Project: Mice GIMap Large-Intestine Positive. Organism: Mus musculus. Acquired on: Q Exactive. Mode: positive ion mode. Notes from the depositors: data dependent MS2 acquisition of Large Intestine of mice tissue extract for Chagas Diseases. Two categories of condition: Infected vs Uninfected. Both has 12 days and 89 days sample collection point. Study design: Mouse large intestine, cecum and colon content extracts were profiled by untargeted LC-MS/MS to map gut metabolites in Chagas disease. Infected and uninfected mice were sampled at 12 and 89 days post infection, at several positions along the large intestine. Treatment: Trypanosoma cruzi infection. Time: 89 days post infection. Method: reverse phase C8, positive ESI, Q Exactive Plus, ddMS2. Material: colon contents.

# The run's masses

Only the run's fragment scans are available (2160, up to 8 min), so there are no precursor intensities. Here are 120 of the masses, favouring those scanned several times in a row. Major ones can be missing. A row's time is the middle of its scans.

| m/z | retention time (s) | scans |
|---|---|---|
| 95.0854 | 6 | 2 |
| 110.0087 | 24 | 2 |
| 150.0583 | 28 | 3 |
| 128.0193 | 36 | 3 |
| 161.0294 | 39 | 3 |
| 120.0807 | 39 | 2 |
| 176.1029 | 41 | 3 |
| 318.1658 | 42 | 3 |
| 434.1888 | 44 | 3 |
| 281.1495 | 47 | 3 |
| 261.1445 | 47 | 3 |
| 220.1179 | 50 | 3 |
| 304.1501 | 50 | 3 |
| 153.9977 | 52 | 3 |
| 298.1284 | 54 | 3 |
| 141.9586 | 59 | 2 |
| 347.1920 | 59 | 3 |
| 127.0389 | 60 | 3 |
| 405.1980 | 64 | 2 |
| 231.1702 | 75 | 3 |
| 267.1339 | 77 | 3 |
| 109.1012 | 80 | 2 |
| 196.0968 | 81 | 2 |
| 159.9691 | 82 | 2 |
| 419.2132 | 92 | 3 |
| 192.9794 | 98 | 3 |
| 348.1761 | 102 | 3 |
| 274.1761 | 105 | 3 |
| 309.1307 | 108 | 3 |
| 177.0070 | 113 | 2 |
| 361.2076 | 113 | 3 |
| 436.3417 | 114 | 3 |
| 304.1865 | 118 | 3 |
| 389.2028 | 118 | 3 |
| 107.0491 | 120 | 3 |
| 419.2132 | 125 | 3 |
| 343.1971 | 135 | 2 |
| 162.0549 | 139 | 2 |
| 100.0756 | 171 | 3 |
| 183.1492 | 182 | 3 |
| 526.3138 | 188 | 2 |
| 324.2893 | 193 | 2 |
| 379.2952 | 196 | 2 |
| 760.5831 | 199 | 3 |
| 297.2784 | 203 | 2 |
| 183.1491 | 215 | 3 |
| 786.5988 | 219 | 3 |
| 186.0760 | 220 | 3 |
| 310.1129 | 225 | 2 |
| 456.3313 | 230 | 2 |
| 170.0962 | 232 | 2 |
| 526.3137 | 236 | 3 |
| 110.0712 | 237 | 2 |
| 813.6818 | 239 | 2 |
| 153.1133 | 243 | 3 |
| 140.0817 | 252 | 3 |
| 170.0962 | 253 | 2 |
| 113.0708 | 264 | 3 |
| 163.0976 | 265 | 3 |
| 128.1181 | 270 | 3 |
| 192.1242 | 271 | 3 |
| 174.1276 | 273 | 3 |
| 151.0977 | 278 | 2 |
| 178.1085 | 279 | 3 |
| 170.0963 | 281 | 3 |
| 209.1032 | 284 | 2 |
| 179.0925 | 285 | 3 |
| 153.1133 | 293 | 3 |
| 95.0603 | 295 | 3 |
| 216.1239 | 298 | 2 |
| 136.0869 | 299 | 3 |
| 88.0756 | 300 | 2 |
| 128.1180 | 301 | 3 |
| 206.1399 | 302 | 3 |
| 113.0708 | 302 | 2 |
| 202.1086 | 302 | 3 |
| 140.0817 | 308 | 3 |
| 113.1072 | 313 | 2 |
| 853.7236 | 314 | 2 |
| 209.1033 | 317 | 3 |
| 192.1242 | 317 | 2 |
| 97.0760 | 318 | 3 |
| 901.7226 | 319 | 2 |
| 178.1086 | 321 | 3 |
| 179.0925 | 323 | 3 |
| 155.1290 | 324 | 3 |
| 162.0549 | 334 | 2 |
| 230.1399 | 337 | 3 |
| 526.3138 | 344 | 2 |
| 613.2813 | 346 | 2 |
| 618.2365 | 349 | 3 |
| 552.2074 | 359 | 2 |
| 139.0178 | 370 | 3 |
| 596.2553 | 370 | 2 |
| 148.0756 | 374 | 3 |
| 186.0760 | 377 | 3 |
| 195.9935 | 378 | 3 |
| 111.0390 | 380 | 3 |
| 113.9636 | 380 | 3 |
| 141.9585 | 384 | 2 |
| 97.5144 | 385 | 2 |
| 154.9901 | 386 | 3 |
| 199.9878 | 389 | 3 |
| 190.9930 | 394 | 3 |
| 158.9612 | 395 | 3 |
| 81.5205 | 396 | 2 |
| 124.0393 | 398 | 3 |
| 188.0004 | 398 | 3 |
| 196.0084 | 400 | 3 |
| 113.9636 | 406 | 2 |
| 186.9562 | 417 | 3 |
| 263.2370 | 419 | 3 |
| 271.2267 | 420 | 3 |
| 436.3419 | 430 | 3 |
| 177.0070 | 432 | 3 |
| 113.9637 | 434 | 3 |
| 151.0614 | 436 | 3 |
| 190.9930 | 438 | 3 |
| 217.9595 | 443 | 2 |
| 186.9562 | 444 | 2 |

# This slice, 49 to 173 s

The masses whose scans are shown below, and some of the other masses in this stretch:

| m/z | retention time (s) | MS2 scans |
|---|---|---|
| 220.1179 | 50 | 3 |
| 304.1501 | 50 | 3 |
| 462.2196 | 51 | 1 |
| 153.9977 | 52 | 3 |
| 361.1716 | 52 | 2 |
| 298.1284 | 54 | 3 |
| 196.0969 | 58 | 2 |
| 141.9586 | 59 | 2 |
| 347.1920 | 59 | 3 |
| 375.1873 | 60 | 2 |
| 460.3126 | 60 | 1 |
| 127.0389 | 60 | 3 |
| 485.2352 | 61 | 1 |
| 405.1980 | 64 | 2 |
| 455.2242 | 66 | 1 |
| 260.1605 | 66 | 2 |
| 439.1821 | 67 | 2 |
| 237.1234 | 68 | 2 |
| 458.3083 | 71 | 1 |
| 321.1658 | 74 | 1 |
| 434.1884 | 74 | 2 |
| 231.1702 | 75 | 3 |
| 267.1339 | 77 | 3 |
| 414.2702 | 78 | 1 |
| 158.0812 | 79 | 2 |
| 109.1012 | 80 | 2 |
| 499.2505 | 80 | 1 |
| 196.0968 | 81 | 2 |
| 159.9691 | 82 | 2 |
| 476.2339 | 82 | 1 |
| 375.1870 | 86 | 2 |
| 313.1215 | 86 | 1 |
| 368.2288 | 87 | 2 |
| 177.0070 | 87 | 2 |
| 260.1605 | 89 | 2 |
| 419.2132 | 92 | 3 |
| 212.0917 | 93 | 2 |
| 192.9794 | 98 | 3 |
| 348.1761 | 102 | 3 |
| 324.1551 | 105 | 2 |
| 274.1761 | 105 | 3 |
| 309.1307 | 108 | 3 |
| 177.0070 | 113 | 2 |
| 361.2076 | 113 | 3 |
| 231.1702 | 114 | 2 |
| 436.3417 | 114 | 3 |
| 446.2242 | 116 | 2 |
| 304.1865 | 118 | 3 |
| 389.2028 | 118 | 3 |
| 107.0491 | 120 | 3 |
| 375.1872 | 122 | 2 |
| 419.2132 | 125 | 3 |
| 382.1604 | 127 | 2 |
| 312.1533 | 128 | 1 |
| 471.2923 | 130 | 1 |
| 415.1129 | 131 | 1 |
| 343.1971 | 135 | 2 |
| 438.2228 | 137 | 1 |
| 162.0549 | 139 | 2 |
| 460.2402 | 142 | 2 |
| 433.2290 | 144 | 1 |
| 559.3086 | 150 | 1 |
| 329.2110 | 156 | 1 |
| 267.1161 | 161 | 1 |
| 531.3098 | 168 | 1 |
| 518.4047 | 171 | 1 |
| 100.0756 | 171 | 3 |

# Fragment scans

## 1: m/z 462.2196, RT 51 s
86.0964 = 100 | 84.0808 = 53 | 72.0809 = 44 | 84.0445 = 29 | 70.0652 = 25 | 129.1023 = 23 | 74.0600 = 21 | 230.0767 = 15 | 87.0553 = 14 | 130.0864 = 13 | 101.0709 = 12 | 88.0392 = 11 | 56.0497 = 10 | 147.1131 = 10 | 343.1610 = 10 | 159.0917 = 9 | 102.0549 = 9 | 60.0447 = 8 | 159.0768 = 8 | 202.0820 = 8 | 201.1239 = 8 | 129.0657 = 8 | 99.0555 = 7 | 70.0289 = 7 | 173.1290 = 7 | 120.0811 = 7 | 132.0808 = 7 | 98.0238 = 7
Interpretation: Likely formula C18H31N5O9 ([M+H]+, ion C18H32N5O9+). Confidence 0.91.
Fragment ions: 56.0497 C3H6N+; 60.0447 C2H6NO+; 70.0289 C3H4NO+; 70.0652 C4H8N+; 72.0809 C4H10N+; 74.0600 C3H8NO+; 84.0445 C4H6NO+; 84.0808 C5H10N+; 86.0964 C5H12N+; 87.0553 C3H7N2O+; 88.0392 C3H6NO2+; 98.0238 C4H4NO2+; 99.0555 C4H7N2O+; 101.0709 C4H9N2O+; 102.0549 C4H8NO2+; 120.0811 C8H10N+; 129.0657 C5H9N2O2+; 129.1023 C6H13N2O+; 130.0864 C6H12NO2+; 132.0808 C9H10N+; 147.1131 C6H15N2O2+; 159.0768 C6H11N2O3+; 159.0917 C10H11N2+; 173.1290 C8H17N2O2+; 201.1239 C9H17N2O3+; 202.0820 C7H12N3O4+; 230.0767 C8H12N3O5+; 343.1610 C14H23N4O6+

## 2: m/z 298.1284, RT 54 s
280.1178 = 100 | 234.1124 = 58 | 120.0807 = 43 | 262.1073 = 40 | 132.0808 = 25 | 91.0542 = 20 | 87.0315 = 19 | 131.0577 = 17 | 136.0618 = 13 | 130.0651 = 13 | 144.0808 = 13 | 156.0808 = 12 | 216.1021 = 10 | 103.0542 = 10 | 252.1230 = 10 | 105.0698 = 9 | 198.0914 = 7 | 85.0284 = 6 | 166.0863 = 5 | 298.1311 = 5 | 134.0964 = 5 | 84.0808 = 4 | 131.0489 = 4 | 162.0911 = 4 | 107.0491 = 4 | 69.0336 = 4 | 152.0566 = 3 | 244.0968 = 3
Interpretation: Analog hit: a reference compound | O=CC(NC(Cc1ccccc1)C(=O)O)C(O)C(O)C(O)CO | [M+H]+ | delta -30.0106 | -CH2O. Formula C14H19NO6, [M+H]+. The formula is firmer than the structure.
Fragment ions: 69.0336 C4H5O+; 85.0284 C4H5O2+; 91.0542 C7H7+; 103.0542 C8H7+; 105.0698 C8H9+; 107.0491 C7H7O+; 120.0807 C8H10N+; 130.0651 C9H8N+; 131.0489 C9H7O+; 132.0808 C9H10N+; 144.0808 C10H10N+; 156.0808 C11H10N+; 162.0911 C10H12NO+; 166.0863 C9H12NO2+; 198.0914 C13H12NO+; 216.1021 C13H14NO2+; 234.1124 C13H16NO3+ (loss of CH2O2 + H2O); 244.0968 C14H14NO3+ (loss of 3 H2O); 252.1230 C13H18NO4+ (loss of CH2O2); 262.1073 C14H16NO4+ (loss of 2 H2O); 280.1178 C14H18NO5+ (loss of H2O); 298.1311 C14H20NO6+ precursor

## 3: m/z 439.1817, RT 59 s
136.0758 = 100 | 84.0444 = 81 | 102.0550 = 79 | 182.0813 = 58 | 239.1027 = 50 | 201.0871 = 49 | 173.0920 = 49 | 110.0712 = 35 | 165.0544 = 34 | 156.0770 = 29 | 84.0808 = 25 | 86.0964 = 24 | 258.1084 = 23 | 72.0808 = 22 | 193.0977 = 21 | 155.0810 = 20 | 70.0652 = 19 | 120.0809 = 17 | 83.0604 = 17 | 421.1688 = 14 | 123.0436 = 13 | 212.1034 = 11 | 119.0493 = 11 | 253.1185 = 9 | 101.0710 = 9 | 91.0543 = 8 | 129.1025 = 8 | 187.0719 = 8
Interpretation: Likely formula C19H26N4O8 ([M+H]+, ion C19H27N4O8+). Confidence 0.96.
Fragment ions: 70.0652 C4H8N+; 72.0808 C4H10N+; 83.0604 C4H7N2+; 84.0444 C4H6NO+; 84.0808 C5H10N+; 86.0964 C5H12N+; 91.0543 C7H7+; 101.0710 C4H9N2O+; 102.0550 C4H8NO2+; 110.0712 C5H8N3+; 119.0493 C8H7O+; 120.0809 C8H10N+; 123.0436 C7H7O2+; 129.1025 C6H13N2O+; 136.0758 C8H10NO+; 155.0810 C7H11N2O2+; 156.0770 C6H10N3O2+; 165.0544 C9H9O3+; 173.0920 C7H13N2O3+; 182.0813 C9H12NO3+; 187.0719 C7H11N2O4+; 193.0977 C10H13N2O2+; 201.0871 C8H13N2O4+; 212.1034 C9H14N3O3+; 239.1027 C11H15N2O4+; 253.1185 C12H17N2O4+; 258.1084 C10H16N3O5+

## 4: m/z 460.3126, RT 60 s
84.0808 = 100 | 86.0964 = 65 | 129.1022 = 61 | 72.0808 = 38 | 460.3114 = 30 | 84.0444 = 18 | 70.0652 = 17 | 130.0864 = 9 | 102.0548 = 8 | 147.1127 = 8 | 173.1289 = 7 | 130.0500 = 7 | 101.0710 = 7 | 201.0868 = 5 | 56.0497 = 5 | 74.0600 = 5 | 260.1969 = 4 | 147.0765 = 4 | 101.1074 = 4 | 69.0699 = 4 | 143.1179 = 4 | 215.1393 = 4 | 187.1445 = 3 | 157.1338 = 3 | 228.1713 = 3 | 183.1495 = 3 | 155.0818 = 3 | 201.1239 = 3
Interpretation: Likely formula C21H41N5O6 ([M+H]+, ion C21H42N5O6+). Confidence 0.93.
Chance of each structure for C21H41N5O6 [M+H]+: 0.08 CC(C)CC(NC(=O)C(NC(=O)C(N)CCCCN)C(C)C)C(=O)NC(C(=O)O)C(C)O (in silico); 0.03 CCC(C)C(NC(=O)C(NC(=O)C(N)CCCCN)C(C)C)C(=O)NC(C(=O)O)C(C)O (in silico); 0.89 other
Fragment ions: 56.0497 C3H6N+; 70.0652 C4H8N+; 72.0808 C4H10N+; 74.0600 C3H8NO+; 84.0444 C4H6NO+; 84.0808 C5H10N+; 86.0964 C5H12N+; 101.0710 C4H9N2O+; 101.1074 C5H13N2+; 102.0548 C4H8NO2+; 129.1022 C6H13N2O+; 130.0500 C5H8NO3+; 130.0864 C6H12NO2+; 147.0765 C5H11N2O3+; 147.1127 C6H15N2O2+; 173.1289 C8H17N2O2+; 201.0868 C8H13N2O4+; 260.1969 C12H26N3O3+; 460.3114 C21H42N5O6+ precursor

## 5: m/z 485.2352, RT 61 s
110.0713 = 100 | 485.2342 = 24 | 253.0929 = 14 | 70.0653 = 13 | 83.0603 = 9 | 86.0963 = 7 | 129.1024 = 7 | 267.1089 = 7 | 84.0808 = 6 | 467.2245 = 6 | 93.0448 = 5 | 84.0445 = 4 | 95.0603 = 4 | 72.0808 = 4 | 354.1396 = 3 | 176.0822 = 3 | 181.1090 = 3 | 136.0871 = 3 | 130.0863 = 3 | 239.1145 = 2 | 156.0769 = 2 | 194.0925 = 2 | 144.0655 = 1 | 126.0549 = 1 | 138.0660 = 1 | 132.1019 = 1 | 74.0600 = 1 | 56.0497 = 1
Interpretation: Likely formula C20H32N6O8 ([M+H]+, ion C20H33N6O8+). Confidence 0.96. Likely class: Polypeptides.
Fragment ions: 70.0653 C4H8N+; 83.0603 C4H7N2+; 84.0808 C5H10N+; 86.0963 C5H12N+; 93.0448 C5H5N2+; 110.0713 C5H8N3+; 129.1024 C6H13N2O+; 253.0929 C10H13N4O4+; 267.1089 C11H15N4O4+; 467.2245 C20H31N6O7+ (loss of H2O); 485.2342 C20H33N6O8+ precursor

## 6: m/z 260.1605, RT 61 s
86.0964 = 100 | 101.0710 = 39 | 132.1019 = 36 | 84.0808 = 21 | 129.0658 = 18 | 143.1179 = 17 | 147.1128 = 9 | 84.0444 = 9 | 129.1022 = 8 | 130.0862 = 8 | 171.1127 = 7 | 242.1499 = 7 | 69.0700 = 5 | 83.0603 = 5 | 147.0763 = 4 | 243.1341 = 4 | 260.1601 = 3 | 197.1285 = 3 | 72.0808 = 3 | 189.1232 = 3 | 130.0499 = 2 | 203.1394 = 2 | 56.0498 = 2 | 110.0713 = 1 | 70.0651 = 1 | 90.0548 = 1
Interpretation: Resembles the [M+H]+ spectrum of Leu-Glu (CC(C)CC(N)C(=O)NC(CCC(=O)O)C(=O)O, m/z 261.1445); the precursor differs by +HN -O. That gives C11H21N3O4 ([M+H]+). The link is tentative.
Fragment ions: 69.0700 C5H9+; 70.0651 C4H8N+; 72.0808 C4H10N+; 83.0603 C4H7N2+; 84.0444 C4H6NO+; 84.0808 C5H10N+; 86.0964 C5H12N+; 101.0710 C4H9N2O+; 110.0713 C5H8N3+; 129.0658 C5H9N2O2+; 129.1022 C6H13N2O+; 130.0499 C5H8NO3+; 130.0862 C6H12NO2+; 143.1179 C7H15N2O+; 147.0763 C5H11N2O3+; 147.1128 C6H15N2O2+; 171.1127 C8H15N2O2+ (loss of C3H7NO2); 242.1499 C11H20N3O3+ (loss of H2O); 243.1341 C11H19N2O4+ (loss of NH3); 260.1601 C11H22N3O4+ precursor

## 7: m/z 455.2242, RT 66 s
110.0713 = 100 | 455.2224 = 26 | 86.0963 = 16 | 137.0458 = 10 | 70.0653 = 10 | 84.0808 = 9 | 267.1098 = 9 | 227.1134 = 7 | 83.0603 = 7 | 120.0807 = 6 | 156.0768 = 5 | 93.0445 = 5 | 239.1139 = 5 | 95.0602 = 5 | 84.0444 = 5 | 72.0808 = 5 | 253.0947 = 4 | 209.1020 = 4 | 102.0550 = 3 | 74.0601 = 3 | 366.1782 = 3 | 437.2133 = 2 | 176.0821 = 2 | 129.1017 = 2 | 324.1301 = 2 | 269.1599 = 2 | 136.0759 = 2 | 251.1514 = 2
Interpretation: Likely formula C19H30N6O7 ([M+H]+, ion C19H31N6O7+). Confidence 0.96. Likely class: Polypeptides.
Fragment ions: 70.0653 C4H8N+; 72.0808 C4H10N+; 83.0603 C4H7N2+; 84.0444 C4H6NO+; 84.0808 C5H10N+; 86.0963 C5H12N+; 93.0445 C5H5N2+; 95.0602 C5H7N2+; 110.0713 C5H8N3+; 120.0807 C8H10N+; 137.0458 C5H5N4O+; 156.0768 C6H10N3O2+; 239.1139 C10H15N4O3+; 455.2224 C19H31N6O7+ precursor

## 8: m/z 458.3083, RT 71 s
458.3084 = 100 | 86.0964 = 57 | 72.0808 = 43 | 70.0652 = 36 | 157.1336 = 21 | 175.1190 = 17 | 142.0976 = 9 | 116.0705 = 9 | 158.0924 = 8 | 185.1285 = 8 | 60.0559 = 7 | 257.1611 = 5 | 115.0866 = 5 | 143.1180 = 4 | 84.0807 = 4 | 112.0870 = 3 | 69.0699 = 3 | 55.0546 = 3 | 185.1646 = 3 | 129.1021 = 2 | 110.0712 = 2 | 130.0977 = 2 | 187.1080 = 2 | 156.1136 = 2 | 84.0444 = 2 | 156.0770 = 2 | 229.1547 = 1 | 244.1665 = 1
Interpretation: Likely formula C20H39N7O5 ([M+H]+, ion C20H40N7O5+). Confidence 0.94. Likely class: Polypeptides.
Fragment ions: 55.0546 C4H7+; 69.0699 C5H9+; 70.0652 C4H8N+; 72.0808 C4H10N+; 84.0807 C5H10N+; 86.0964 C5H12N+; 110.0712 C5H8N3+; 112.0870 C5H10N3+; 115.0866 C5H11N2O+; 116.0705 C5H10NO2+; 129.1021 C6H13N2O+; 142.0976 C6H12N3O+; 143.1180 C7H15N2O+; 157.1336 C8H17N2O+; 158.0924 C6H12N3O2+; 175.1190 C6H15N4O2+; 185.1285 C9H17N2O2+; 185.1646 C10H21N2O+; 257.1611 C11H21N4O3+; 458.3084 C20H40N7O5+ precursor

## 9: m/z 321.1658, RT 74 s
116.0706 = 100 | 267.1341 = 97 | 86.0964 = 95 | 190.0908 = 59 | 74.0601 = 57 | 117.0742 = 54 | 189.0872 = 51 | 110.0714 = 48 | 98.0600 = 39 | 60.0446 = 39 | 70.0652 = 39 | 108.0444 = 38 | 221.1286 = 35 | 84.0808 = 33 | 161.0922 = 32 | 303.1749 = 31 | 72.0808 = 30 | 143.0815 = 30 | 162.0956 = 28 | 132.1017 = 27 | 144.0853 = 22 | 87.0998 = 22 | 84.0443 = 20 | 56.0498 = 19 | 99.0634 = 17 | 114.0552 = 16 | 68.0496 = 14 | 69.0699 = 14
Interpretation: Tentative composition C13H25N2O7+. The call may need more than this one scan. Confidence 0.62.
Fragment ions: 56.0498 C3H6N+; 60.0446 C2H6NO+; 68.0496 C4H6N+; 69.0699 C5H9+; 70.0652 C4H8N+; 72.0808 C4H10N+; 74.0601 C3H8NO+; 84.0443 C4H6NO+; 84.0808 C5H10N+; 86.0964 C5H12N+; 98.0600 C5H8NO+; 108.0444 C6H6NO+; 114.0552 C5H8NO2+; 116.0706 C5H10NO2+; 132.1017 C6H14NO2+; 143.0815 C6H11N2O2+; 161.0922 C6H13N2O3+; 189.0872 C7H13N2O4+; 221.1286 C12H17N2O2+; 267.1341 C13H19N2O4+ (loss of 3 H2O)

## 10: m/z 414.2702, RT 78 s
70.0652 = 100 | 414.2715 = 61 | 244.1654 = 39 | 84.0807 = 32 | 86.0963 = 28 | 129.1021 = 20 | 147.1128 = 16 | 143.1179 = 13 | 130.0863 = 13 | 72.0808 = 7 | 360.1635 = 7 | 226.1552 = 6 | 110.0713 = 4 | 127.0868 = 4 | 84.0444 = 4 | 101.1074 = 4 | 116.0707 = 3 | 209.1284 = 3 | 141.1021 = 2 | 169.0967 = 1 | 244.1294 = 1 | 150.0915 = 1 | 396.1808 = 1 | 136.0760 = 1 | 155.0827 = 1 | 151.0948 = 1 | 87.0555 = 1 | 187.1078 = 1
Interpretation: Likely formula C19H35N5O5 ([M+H]+, ion C19H36N5O5+). Confidence 0.99. Likely class: Polypeptides.
Fragment ions: 70.0652 C4H8N+; 72.0808 C4H10N+; 84.0807 C5H10N+; 86.0963 C5H12N+; 110.0713 C5H8N3+; 129.1021 C6H13N2O+; 130.0863 C6H12NO2+; 143.1179 C7H15N2O+; 147.1128 C6H15N2O2+; 226.1552 C11H20N3O2+; 244.1654 C11H22N3O3+; 414.2715 C19H36N5O5+ precursor

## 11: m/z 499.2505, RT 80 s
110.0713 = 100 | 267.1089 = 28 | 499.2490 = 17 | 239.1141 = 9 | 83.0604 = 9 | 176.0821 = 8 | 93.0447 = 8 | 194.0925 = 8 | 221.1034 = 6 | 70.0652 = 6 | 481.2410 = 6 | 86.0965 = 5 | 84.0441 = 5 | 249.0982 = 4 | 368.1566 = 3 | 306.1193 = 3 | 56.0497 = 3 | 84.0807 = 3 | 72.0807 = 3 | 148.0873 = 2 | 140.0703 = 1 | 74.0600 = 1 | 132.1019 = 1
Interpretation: Likely formula C21H34N6O8 ([M+H]+, ion C21H35N6O8+). Confidence 1.00. Likely class: Polypeptides.
Chance of each structure for C21H34N6O8 [M+H]+: 0.07 CC(C)CC(NC(=O)C(NC(=O)C(CCC(=O)O)NC(=O)C(N)Cc1cnc[nH]1)C(C)O)C(=O)O (in silico); 0.07 CCC(C)C(NC(=O)C(NC(=O)C(CCC(=O)O)NC(=O)C(N)Cc1cnc[nH]1)C(C)O)C(=O)O (in silico); 0.86 other
Fragment ions: 70.0652 C4H8N+; 83.0604 C4H7N2+; 84.0441 C4H6NO+; 86.0965 C5H12N+; 93.0447 C5H5N2+; 110.0713 C5H8N3+; 176.0821 C9H10N3O+; 194.0925 C9H12N3O2+; 221.1034 C10H13N4O2+; 239.1141 C10H15N4O3+; 249.0982 C11H13N4O3+; 267.1089 C11H15N4O4+; 481.2410 C21H33N6O7+ (loss of H2O); 499.2490 C21H35N6O8+ precursor

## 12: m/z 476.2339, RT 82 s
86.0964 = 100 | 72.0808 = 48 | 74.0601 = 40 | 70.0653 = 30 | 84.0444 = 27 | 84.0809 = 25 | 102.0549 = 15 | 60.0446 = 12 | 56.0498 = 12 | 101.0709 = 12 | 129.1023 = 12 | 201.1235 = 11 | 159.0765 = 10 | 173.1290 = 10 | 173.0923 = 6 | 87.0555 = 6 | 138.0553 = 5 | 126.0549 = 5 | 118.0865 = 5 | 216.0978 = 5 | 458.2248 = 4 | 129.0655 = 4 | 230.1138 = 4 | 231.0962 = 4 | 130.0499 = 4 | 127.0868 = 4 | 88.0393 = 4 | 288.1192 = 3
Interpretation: Likely formula C19H33N5O9 ([M+H]+, ion C19H34N5O9+). Confidence 0.89.
Fragment ions: 56.0498 C3H6N+; 60.0446 C2H6NO+; 70.0653 C4H8N+; 72.0808 C4H10N+; 74.0601 C3H8NO+; 84.0444 C4H6NO+; 84.0809 C5H10N+; 86.0964 C5H12N+; 87.0555 C3H7N2O+; 101.0709 C4H9N2O+; 102.0549 C4H8NO2+; 118.0865 C5H12NO2+; 126.0549 C6H8NO2+; 129.0655 C5H9N2O2+; 129.1023 C6H13N2O+; 138.0553 C7H8NO2+; 159.0765 C6H11N2O3+; 173.0923 C7H13N2O3+; 173.1290 C8H17N2O2+; 201.1235 C9H17N2O3+; 216.0978 C8H14N3O4+; 230.1138 C9H16N3O4+; 458.2248 C19H32N5O8+ (loss of H2O)

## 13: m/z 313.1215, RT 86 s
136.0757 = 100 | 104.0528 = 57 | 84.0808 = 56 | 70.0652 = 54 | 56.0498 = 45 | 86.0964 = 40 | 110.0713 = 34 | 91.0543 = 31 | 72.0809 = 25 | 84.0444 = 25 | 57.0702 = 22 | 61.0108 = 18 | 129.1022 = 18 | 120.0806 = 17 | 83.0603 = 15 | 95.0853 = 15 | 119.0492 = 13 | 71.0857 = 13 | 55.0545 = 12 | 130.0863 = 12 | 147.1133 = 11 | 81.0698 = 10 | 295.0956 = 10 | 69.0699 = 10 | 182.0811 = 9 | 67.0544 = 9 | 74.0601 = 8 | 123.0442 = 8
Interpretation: [M+H]+ of C14H20N2O4S; probably Methionyl-tyrosine, CSCCC(N)C(=O)NC(Cc1ccc(O)cc1)C(=O)O or a near isomer. Confidence 0.75. Likely class: Carboxylic acids and derivatives.
Fragment ions: 55.0545 C4H7+; 56.0498 C3H6N+; 57.0702 C4H9+; 61.0108 C2H5S+; 67.0544 C5H7+; 69.0699 C5H9+; 70.0652 C4H8N+; 71.0857 C5H11+; 72.0809 C4H10N+; 74.0601 C3H8NO+; 81.0698 C6H9+; 83.0603 C4H7N2+; 84.0444 C4H6NO+; 84.0808 C5H10N+; 86.0964 C5H12N+; 91.0543 C7H7+; 95.0853 C7H11+; 104.0528 C4H10NS+; 119.0492 C8H7O+; 120.0806 C8H10N+; 123.0442 C7H7O2+; 129.1022 C6H13N2O+; 130.0863 C6H12NO2+; 136.0757 C8H10NO+; 147.1133 C6H15N2O2+; 182.0811 C9H12NO3+

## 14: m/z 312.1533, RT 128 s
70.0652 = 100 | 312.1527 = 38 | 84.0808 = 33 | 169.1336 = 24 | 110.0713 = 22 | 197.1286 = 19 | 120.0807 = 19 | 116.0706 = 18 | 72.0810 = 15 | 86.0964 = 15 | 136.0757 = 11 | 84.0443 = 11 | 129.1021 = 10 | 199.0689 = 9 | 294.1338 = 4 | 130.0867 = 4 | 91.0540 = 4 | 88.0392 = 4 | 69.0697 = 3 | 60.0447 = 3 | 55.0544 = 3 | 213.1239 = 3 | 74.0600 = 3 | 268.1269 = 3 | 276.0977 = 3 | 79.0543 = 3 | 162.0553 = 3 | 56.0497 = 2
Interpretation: By mass alone: 169.1336 C9H17N2O+, 129.1021 C6H13N2O+, 120.0807 C8H10N+, 116.0706 C5H10NO2+, 110.0713 C5H8N3+, 86.0964 C5H12N+, 84.0808 C5H10N+, 84.0443 C4H6NO+, 72.0810 C4H10N+, 70.0652 C4H8N+. Often a marker: 120.0807 (phenylalanine immonium), 110.0713 (histidine immonium), 84.0808 (lysine or pipecolate immonium); isomers are possible.

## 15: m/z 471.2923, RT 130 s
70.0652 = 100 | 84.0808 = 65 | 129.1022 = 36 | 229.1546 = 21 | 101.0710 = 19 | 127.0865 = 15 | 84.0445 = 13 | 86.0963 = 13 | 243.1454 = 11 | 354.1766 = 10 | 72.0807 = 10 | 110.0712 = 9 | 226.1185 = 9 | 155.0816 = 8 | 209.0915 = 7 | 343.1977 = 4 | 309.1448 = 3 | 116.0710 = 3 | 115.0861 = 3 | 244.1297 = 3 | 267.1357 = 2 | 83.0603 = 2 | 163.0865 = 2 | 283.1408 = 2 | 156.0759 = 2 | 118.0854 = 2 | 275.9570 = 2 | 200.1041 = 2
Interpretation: By mass alone: 155.0816 C7H11N2O2+, 129.1022 C6H13N2O+, 127.0865 C6H11N2O+, 110.0712 C5H8N3+, 101.0710 C4H9N2O+, 86.0963 C5H12N+, 84.0808 C5H10N+, 84.0445 C4H6NO+, 72.0807 C4H10N+, 70.0652 C4H8N+. Often a marker: 84.0808 (lysine or pipecolate immonium), 70.0652 (proline immonium); isomers are possible. Tentative formulas, best first: C21H39N6O6+ 0.32.

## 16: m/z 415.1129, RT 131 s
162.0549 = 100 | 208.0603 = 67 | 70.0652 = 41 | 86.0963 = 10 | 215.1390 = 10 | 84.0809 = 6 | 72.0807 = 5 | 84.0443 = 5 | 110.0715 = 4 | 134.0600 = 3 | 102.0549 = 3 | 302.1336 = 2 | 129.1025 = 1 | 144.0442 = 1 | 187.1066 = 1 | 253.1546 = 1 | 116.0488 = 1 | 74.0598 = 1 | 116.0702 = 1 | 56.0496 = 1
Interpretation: Tentative composition C20H19N2O8+. Confidence 0.71.
Fragment ions: 70.0652 C4H8N+; 72.0807 C4H10N+; 84.0443 C4H6NO+; 84.0809 C5H10N+; 162.0549 C9H8NO2+; 208.0603 C10H10NO4+

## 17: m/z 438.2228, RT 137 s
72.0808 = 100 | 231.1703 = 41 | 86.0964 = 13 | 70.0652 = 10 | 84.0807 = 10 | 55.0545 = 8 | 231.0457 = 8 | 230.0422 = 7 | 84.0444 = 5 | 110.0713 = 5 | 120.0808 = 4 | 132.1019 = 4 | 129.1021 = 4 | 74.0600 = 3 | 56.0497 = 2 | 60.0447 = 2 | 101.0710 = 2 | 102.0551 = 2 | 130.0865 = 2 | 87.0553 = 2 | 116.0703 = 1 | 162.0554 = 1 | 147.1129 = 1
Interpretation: By mass alone: 86.0964 C5H12N+, 84.0807 C5H10N+, 72.0808 C4H10N+, 70.0652 C4H8N+, 55.0545 C4H7+. Tentative formulas, best first: C21H32N3O7+ 0.48.

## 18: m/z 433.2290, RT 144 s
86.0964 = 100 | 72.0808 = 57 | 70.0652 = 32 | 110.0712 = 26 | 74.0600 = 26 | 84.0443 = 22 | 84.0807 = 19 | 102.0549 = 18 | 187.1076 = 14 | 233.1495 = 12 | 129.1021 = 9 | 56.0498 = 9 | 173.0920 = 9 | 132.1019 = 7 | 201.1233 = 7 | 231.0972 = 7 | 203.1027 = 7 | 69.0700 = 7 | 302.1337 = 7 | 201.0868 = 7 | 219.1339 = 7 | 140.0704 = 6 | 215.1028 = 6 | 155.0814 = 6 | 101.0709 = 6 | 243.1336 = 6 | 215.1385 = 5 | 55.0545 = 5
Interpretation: Likely formula C18H32N4O8 ([M+H]+, ion C18H33N4O8+). Confidence 0.88.
Fragment ions: 55.0545 C4H7+; 56.0498 C3H6N+; 69.0700 C5H9+; 70.0652 C4H8N+; 72.0808 C4H10N+; 74.0600 C3H8NO+; 84.0443 C4H6NO+; 84.0807 C5H10N+; 86.0964 C5H12N+; 101.0709 C4H9N2O+; 102.0549 C4H8NO2+; 110.0712 C5H8N3+; 129.1021 C6H13N2O+; 132.1019 C6H14NO2+; 140.0704 C7H10NO2+; 155.0814 C7H11N2O2+; 173.0920 C7H13N2O3+; 187.1076 C8H15N2O3+; 201.0868 C8H13N2O4+; 201.1233 C9H17N2O3+; 203.1027 C8H15N2O4+; 215.1028 C9H15N2O4+; 215.1385 C10H19N2O3+; 219.1339 C9H19N2O4+; 231.0972 C9H15N2O5+; 233.1495 C10H21N2O4+; 243.1336 C11H19N2O4+; 302.1337 C12H20N3O6+

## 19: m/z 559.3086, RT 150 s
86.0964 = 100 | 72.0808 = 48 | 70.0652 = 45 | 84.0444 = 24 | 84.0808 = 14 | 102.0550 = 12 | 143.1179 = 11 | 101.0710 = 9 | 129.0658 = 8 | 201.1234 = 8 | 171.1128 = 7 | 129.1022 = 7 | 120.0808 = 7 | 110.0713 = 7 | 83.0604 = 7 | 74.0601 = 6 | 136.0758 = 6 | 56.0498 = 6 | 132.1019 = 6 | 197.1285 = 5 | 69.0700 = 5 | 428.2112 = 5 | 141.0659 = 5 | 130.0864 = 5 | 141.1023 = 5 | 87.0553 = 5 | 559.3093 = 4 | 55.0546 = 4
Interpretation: Tentative composition C24H43N6O9+. The call may need more than this one scan. Confidence 0.58.
Fragment ions: 55.0546 C4H7+; 56.0498 C3H6N+; 69.0700 C5H9+; 70.0652 C4H8N+; 72.0808 C4H10N+; 74.0601 C3H8NO+; 83.0604 C4H7N2+; 84.0444 C4H6NO+; 84.0808 C5H10N+; 86.0964 C5H12N+; 87.0553 C3H7N2O+; 101.0710 C4H9N2O+; 102.0550 C4H8NO2+; 110.0713 C5H8N3+; 120.0808 C8H10N+; 129.0658 C5H9N2O2+; 129.1022 C6H13N2O+; 130.0864 C6H12NO2+; 132.1019 C6H14NO2+; 136.0758 C8H10NO+; 141.0659 C6H9N2O2+; 141.1023 C7H13N2O+; 143.1179 C7H15N2O+; 171.1128 C8H15N2O2+; 197.1285 C10H17N2O2+; 201.1234 C9H17N2O3+; 559.3093 C24H43N6O9+ precursor

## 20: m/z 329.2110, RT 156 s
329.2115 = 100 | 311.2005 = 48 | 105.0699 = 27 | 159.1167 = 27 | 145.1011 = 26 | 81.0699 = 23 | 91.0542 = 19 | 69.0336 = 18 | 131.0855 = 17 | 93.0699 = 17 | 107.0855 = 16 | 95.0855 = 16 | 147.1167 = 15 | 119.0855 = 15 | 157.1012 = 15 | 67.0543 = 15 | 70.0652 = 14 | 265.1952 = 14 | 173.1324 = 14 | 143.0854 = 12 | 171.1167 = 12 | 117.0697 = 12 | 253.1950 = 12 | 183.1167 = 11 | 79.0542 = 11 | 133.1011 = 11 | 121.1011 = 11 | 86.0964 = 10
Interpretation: Mass differences fit H2O to 311.2005, CH2O2 + H2O to 265.1952. By mass alone: 173.1324 C13H17+, 171.1167 C13H15+, 159.1167 C12H15+, 157.1012 C12H13+, 147.1167 C11H15+, 145.1011 C11H13+, 143.0854 C11H11+, 133.1011 C10H13+, 131.0855 C10H11+, 121.1011 C9H13+, 119.0855 C9H11+, 117.0697 C9H9+, 107.0855 C8H11+, 105.0699 C8H9+, 95.0855 C7H11+, 93.0699 C7H9+, 91.0542 C7H7+, 86.0964 C5H12N+, 81.0699 C6H9+, 79.0542 C6H7+, 70.0652 C4H8N+, 69.0336 C4H5O+, 67.0543 C5H7+. Often a marker: 91.0542 (benzyl or tropylium), 86.0964 (leucine or isoleucine immonium), 70.0652 (proline immonium); isomers are possible.

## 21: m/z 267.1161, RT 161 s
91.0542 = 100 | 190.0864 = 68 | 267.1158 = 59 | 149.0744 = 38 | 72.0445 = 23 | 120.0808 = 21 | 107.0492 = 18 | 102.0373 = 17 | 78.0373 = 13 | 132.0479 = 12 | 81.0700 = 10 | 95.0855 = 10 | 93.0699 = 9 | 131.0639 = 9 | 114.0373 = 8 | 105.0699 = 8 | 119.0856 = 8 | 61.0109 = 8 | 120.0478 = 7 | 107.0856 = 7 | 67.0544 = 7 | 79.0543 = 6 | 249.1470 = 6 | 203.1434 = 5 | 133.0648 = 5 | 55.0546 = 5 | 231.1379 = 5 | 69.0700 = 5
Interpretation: [M+H]+ of C13H18N2O2S; best candidate, uncertain: 3-[(2-phenylacetyl)amino]-N-(2-sulfanylethyl)propanamide, O=C(CCNC(=O)Cc1ccccc1)NCCS. Confidence 0.61.
Chance of each structure for C13H18N2O2S [M+H]+: 0.61 3-[(2-phenylacetyl)amino]-N-(2-sulfanylethyl)propanamide, O=C(CCNC(=O)Cc1ccccc1)NCCS; 0.39 other
Fragment ions: 55.0546 C4H7+; 61.0109 C2H5S+; 67.0544 C5H7+; 69.0700 C5H9+; 72.0445 C3H6NO+; 78.0373 C2H8NS+; 79.0543 C6H7+; 81.0700 C6H9+; 91.0542 C7H7+; 93.0699 C7H9+; 95.0855 C7H11+; 102.0373 C4H8NS+; 105.0699 C8H9+; 107.0492 C7H7O+; 107.0856 C8H11+; 114.0373 C5H8NS+; 119.0856 C9H11+; 120.0478 C4H10NOS+; 120.0808 C8H10N+; 131.0639 C5H11N2S+; 132.0479 C5H10NOS+; 133.0648 C9H9O+; 149.0744 C5H13N2OS+; 190.0864 C11H12NO2+ (loss of C2H7NS); 267.1158 C13H19N2O2S+ precursor

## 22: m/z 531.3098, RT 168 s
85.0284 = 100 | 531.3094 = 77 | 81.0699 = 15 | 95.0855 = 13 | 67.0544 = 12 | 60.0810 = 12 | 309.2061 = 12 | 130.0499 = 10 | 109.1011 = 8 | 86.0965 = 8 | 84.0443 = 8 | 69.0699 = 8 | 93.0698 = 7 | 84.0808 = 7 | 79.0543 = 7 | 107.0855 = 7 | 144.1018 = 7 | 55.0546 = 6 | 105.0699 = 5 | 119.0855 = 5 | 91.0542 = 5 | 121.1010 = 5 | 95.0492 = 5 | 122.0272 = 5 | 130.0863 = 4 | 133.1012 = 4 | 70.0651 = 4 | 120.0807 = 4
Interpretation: Tentative formulas, best first: C26H47N2O7S+ 0.73. Under C26H47N2O7S+: assigned ions: 309.2061 C18H29O4+, 144.1018 C7H14NO2+, 133.1012 C10H13+, 130.0863 C6H12NO2+, 130.0499 C5H8NO3+, 122.0272 C3H8NO2S+, 121.1010 C9H13+, 120.0807 C8H10N+, 119.0855 C9H11+, 109.1011 C8H13+, 107.0855 C8H11+, 105.0699 C8H9+, 95.0855 C7H11+, 95.0492 C6H7O+, 93.0698 C7H9+, 91.0542 C7H7+, 86.0965 C5H12N+, 85.0284 C4H5O2+, 84.0808 C5H10N+, 84.0443 C4H6NO+, 81.0699 C6H9+, 79.0543 C6H7+, 70.0651 C4H8N+, 69.0699 C5H9+, 67.0544 C5H7+, 60.0810 C3H10N+, 55.0546 C4H7+.

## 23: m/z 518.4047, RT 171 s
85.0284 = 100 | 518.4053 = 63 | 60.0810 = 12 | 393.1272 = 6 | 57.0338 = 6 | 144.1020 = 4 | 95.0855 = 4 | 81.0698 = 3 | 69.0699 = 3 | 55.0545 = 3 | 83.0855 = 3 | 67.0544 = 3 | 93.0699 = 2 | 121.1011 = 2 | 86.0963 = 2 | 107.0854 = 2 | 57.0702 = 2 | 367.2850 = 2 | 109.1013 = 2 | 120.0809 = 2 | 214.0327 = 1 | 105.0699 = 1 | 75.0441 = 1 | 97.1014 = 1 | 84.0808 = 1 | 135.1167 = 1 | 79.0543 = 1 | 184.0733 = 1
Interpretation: Tentative composition C28H56NO7+. The call may need more than this one scan. Confidence 0.70.
Fragment ions: 57.0338 C3H5O+; 85.0284 C4H5O2+; 518.4053 C28H56NO7+ precursor

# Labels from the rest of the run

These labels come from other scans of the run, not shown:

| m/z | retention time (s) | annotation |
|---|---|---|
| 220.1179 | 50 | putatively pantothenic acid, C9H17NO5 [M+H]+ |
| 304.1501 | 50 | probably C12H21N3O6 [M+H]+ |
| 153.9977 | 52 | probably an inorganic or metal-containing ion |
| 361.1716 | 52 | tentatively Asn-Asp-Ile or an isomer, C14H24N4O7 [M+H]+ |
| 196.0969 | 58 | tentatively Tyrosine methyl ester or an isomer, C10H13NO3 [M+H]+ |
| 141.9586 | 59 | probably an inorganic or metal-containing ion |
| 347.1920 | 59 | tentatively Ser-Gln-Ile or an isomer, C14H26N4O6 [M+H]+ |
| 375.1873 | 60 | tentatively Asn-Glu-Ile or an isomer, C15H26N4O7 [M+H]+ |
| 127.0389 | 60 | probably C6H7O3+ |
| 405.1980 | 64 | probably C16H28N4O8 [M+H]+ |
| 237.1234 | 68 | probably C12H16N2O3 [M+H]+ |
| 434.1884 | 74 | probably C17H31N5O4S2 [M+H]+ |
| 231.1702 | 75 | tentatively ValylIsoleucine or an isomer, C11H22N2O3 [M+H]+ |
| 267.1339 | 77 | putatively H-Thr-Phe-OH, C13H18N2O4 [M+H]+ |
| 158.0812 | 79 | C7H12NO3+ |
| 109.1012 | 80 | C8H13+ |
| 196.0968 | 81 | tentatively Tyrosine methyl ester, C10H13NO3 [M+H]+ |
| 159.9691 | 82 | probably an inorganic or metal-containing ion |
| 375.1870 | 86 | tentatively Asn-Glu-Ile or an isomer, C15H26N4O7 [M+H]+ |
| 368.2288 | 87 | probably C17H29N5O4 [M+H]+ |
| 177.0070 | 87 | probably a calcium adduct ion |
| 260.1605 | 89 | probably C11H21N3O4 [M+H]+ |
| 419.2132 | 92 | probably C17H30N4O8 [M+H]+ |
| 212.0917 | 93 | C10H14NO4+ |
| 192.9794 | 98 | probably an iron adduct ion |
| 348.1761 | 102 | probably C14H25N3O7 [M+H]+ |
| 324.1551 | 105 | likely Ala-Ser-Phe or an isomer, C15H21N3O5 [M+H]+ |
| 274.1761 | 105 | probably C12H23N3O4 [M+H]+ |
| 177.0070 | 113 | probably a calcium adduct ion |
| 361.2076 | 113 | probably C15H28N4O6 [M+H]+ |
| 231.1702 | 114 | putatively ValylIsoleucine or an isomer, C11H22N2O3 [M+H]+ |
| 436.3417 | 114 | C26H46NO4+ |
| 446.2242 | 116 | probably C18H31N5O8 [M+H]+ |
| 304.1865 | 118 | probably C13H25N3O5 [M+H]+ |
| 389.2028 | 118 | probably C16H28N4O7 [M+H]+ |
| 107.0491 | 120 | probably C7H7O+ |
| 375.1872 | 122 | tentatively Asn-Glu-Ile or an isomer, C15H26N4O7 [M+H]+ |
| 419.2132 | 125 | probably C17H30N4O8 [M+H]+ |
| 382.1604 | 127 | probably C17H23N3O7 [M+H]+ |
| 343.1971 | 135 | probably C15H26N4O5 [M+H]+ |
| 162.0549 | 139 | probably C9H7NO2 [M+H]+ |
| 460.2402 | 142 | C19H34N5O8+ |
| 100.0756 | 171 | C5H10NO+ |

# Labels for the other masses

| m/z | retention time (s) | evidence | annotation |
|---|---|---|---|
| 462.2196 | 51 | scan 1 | probably C18H31N5O9 [M+H]+ |
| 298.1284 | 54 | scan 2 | probably C14H19NO6 [M+H]+ |
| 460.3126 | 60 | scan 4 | probably C21H41N5O6 [M+H]+ |
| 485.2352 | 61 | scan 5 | probably C20H32N6O8 [M+H]+ |
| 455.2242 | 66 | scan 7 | probably C19H30N6O7 [M+H]+ |
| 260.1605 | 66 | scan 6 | probably C11H21N3O4 [M+H]+ |
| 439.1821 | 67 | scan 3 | probably C19H26N4O8 [M+H]+ |
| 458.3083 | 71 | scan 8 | probably C20H39N7O5 [M+H]+ |
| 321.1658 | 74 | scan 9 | tentatively C13H25N2O7+ |
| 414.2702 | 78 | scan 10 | probably C19H35N5O5 [M+H]+ |
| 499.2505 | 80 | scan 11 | probably C21H34N6O8 [M+H]+ |
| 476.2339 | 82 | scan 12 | probably C19H33N5O9 [M+H]+ |
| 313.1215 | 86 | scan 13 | likely Methionyl-tyrosine or an isomer, C14H20N2O4S [M+H]+ |
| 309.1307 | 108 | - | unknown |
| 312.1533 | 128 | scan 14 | unknown |
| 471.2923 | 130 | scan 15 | unknown |
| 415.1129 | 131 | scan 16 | tentatively C20H19N2O8+ |
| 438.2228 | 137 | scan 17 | unknown |
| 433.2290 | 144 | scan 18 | probably C18H32N4O8 [M+H]+ |
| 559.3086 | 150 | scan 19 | tentatively C24H43N6O9+ |
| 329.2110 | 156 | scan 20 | unknown |
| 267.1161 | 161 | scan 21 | tentatively 3-[(2-phenylacetyl)amino]-N-(2-sulfanylethyl)propanamide, C13H18N2O2S [M+H]+ |
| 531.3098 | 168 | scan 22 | unknown |
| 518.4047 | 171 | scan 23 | tentatively C28H56NO7+ |